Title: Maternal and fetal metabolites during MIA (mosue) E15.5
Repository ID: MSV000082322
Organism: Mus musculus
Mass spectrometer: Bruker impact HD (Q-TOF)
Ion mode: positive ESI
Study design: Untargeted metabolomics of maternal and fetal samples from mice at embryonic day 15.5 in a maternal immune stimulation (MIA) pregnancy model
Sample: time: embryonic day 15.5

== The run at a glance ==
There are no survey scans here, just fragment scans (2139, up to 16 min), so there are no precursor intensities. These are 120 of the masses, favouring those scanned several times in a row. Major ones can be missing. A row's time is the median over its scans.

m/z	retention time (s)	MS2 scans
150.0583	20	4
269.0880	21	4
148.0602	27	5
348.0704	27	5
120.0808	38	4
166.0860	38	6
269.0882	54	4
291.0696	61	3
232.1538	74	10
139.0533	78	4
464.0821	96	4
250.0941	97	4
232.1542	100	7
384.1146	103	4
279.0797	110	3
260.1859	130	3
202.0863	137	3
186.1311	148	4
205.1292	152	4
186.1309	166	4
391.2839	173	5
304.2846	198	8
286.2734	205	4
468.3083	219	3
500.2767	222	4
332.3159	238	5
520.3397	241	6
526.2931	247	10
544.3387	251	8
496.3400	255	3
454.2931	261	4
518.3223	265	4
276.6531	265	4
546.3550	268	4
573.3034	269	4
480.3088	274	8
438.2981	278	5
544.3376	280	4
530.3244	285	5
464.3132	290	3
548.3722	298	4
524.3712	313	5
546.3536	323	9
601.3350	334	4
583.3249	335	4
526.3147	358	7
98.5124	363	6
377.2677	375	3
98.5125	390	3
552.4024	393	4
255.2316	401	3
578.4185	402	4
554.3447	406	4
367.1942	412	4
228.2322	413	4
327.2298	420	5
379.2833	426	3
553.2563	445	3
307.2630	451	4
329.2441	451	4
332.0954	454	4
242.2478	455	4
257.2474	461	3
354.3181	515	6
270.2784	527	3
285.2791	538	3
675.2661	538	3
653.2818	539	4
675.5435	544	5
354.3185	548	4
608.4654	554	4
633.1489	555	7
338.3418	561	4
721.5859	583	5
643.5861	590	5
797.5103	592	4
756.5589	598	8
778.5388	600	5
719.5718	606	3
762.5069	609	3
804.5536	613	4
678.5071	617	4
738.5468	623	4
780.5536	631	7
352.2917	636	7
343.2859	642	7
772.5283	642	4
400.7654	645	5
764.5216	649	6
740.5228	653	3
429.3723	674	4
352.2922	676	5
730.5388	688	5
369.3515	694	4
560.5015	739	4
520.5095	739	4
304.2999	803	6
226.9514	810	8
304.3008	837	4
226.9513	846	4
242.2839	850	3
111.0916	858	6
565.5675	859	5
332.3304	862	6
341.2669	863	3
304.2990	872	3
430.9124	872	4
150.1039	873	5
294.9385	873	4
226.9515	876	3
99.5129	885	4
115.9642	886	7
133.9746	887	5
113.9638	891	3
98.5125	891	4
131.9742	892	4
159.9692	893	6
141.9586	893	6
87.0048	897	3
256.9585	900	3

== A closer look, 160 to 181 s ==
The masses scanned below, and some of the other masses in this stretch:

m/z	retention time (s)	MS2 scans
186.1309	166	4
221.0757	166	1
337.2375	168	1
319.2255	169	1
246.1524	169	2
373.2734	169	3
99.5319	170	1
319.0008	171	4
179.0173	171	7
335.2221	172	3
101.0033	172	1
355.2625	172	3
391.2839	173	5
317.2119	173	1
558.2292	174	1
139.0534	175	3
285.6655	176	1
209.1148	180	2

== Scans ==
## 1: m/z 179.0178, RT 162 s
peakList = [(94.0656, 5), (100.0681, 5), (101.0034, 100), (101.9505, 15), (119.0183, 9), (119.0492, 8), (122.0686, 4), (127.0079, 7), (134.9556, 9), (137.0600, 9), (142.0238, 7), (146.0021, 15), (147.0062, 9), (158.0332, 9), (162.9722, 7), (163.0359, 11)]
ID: Tentative composition C4H12NaO2S2+. This scan alone may not settle the call.
Peak assignments:
  101.0034: C2H6NaOS+

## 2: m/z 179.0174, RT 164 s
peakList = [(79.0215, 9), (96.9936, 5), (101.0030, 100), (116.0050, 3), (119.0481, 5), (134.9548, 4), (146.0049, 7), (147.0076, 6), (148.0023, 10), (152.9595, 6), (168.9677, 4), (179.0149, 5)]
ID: Tentative composition C4H12NaO2S2+. This scan alone may not settle the call.
Peak assignments:
  79.0215: C2H7OS+
  101.0030: C2H6NaOS+
  134.9548: CH4NaO2S2+
  179.0149: C4H12NaO2S2+ precursor

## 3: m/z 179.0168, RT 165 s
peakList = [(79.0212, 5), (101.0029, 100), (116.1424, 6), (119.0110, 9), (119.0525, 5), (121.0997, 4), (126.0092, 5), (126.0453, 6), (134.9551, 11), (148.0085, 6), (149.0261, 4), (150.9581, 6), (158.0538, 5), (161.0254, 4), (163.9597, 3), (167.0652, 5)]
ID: Composition C4H12NaO2S2+; not identified further. This scan alone may not settle the call.
Peak assignments:
  79.0212: C2H7OS+
  101.0029: C2H6NaOS+

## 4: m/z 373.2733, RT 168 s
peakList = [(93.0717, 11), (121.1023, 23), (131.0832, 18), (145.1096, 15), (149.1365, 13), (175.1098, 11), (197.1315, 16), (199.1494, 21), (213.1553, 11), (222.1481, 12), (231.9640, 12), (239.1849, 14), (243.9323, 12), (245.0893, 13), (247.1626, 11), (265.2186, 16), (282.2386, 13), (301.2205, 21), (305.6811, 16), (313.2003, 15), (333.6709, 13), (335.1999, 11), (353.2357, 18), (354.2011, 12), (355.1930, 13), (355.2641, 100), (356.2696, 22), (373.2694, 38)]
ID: Composition C24H37O3+; not identified further. Much of the strong signal is not assigned to this ion.

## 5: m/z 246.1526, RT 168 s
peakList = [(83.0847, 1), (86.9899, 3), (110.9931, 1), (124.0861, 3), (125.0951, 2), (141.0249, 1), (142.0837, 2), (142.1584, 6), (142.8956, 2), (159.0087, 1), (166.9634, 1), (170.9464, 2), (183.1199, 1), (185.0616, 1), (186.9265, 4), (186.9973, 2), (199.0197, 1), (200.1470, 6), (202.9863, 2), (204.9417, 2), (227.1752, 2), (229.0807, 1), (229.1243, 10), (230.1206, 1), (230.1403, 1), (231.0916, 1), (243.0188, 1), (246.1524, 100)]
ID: Tentative composition C12H24NO2S+. This scan alone may not settle the call.

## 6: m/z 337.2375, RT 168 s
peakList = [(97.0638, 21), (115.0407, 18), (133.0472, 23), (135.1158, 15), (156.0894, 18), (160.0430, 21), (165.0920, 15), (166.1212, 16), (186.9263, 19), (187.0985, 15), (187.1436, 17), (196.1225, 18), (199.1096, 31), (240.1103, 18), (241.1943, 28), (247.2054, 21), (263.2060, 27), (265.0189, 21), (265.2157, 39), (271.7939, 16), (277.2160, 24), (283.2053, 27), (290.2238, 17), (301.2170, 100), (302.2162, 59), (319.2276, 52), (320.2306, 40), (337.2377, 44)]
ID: Ion C20H33O4+, likely [M+H]+ of C20H32O4; structure open. Much of the strong signal is not assigned to this ion.

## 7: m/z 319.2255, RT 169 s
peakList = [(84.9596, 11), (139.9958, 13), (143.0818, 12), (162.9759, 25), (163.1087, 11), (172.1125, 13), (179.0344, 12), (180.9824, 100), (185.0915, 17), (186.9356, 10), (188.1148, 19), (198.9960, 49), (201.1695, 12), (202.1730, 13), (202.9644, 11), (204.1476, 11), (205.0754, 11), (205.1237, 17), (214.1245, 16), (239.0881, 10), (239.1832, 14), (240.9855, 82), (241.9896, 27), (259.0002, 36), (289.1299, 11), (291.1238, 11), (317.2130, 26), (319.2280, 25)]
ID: Composition C20H31O3+; not identified further. This ion alone may not settle the call. Much of the strong signal is not assigned to this ion.

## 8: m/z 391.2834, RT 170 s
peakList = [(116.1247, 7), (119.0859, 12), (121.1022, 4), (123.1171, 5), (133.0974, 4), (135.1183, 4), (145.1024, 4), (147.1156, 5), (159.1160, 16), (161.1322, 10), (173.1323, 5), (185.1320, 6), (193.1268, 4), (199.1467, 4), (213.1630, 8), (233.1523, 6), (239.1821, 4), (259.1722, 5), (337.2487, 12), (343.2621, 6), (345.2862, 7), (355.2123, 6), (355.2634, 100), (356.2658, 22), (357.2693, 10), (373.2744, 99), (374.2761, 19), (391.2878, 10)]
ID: [M+H-H2O]+ of C24H40O5. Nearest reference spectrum cholic acid, OC1CCC2(C)C(C1)CC(O)C1C2CC(O)C2(C)C(C(C)CCC(=O)O)CCC12; the fit is partial, so an isomer is as likely.
Peak assignments:
  119.0859: C9H11+
  147.1156: C11H15+
  159.1160: C12H15+
  161.1322: C12H17+
  173.1323: C13H17+
  185.1320: C14H17+
  199.1467: C15H19+
  213.1630: C16H21+
  355.2634: C24H35O2+
  373.2744: C24H37O3+

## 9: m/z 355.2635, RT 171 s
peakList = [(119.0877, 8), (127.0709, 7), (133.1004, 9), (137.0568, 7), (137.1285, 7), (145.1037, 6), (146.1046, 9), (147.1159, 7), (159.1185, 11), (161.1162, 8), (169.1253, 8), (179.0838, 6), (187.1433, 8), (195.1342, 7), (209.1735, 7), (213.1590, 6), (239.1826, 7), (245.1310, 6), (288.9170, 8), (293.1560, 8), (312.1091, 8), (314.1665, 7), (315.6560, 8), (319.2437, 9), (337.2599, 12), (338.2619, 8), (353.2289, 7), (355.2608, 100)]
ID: Tentative composition C24H35O2+. May be an in-source fragment.

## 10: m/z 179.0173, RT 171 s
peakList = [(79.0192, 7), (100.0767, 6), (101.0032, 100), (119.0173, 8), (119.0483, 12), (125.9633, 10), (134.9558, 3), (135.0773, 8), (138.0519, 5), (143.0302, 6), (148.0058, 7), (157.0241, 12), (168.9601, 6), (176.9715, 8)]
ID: Composition C4H12NaO2S2+; not identified further. This scan alone may not settle the call.
Peak assignments:
  101.0032: C2H6NaOS+

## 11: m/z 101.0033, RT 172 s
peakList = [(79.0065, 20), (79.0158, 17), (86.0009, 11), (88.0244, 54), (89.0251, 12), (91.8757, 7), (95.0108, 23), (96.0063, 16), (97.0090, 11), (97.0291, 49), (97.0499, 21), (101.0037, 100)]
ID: Tentative composition C2H6NaOS+. May be an in-source fragment. Much of the strong signal is not assigned to this ion.

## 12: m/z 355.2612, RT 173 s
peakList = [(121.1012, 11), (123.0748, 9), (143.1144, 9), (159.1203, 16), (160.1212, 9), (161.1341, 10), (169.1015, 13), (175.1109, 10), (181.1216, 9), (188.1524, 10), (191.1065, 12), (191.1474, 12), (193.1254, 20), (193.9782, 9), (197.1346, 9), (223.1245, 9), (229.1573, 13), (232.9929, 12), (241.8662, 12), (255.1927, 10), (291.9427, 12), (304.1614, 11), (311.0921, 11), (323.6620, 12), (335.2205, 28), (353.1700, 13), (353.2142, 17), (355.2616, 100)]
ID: Composition C24H35O2+; not identified further. May be an in-source fragment. Much of the strong signal is not assigned to this ion.

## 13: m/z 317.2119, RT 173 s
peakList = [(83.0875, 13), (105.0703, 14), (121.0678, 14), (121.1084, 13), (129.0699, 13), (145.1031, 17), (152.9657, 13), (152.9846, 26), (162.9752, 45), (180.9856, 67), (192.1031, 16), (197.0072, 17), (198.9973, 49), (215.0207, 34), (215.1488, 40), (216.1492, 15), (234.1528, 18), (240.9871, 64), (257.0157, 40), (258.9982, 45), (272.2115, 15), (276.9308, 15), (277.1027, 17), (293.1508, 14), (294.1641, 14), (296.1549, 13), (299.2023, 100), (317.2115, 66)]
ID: Tentative composition C20H29O3+. Much of the strong signal is not assigned to this ion.

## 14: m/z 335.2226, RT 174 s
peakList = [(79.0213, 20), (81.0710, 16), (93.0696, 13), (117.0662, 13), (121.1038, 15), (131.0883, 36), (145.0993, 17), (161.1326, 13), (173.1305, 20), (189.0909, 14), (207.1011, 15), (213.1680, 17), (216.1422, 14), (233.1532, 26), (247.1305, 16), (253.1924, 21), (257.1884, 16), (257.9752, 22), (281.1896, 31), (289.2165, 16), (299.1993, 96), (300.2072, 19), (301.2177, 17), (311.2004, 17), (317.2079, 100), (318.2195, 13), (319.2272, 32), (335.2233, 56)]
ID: Precursor loses 2 H2O to 299.1993, CH2O2 to 289.2165, 3 H2O to 281.1896. By mass alone: 161.1326 C12H17+, 93.0696 C7H9+.

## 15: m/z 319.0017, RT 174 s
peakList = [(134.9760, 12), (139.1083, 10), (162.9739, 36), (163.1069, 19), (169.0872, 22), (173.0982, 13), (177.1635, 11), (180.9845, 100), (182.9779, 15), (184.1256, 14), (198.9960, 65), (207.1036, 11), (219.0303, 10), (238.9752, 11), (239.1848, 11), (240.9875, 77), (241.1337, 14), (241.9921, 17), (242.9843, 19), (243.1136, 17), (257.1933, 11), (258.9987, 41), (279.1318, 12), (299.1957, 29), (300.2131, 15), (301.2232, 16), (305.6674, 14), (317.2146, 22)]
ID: Unknown.

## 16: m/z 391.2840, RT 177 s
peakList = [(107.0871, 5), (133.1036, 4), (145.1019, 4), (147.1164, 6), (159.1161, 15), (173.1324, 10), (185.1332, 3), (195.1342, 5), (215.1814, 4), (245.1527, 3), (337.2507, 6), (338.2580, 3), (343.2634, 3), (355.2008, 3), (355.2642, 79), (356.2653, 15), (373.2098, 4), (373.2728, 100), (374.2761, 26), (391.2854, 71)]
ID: Composition C24H39O4+; not identified further. This scan alone may not settle the call.

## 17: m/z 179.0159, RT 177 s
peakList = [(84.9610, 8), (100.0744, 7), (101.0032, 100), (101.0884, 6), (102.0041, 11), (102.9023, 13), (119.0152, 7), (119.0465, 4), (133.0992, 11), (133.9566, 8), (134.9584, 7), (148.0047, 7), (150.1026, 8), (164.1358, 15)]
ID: Composition C4H12NaO2S2+; not identified further. This scan alone may not settle the call.
Peak assignments:
  101.0032: C2H6NaOS+

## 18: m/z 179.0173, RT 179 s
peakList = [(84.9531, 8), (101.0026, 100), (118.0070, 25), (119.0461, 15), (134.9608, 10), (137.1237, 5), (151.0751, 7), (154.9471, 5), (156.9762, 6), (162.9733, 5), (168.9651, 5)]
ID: Composition C4H12NaO2S2+; not identified further. This scan alone may not settle the call.
Peak assignments:
  101.0026: C2H6NaOS+

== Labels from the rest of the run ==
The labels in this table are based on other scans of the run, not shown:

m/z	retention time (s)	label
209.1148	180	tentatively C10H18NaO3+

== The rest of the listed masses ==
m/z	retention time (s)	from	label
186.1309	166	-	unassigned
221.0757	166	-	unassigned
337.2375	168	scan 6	probably C20H32O4 [M+H]+ (the spectrum may be mixed)
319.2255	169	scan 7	probably C20H31O3+ (the spectrum may be mixed)
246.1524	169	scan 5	tentatively C12H24NO2S+
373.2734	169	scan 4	probably C24H37O3+ (the spectrum may be mixed)
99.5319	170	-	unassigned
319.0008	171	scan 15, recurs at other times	unassigned (perhaps background, or a peak's tail)
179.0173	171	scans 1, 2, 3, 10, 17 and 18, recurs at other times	tentatively C4H12NaO2S2+ (perhaps background, or a peak's tail)
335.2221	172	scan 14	unassigned
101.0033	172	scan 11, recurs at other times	tentatively C2H6NaOS+ (the spectrum may be mixed) (perhaps background, or a peak's tail)
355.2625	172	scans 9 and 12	tentatively C24H35O2+
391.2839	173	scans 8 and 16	tentatively cholic acid or an isomer, C24H40O5 [M+H-H2O]+
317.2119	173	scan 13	tentatively C20H29O3+ (the spectrum may be mixed)
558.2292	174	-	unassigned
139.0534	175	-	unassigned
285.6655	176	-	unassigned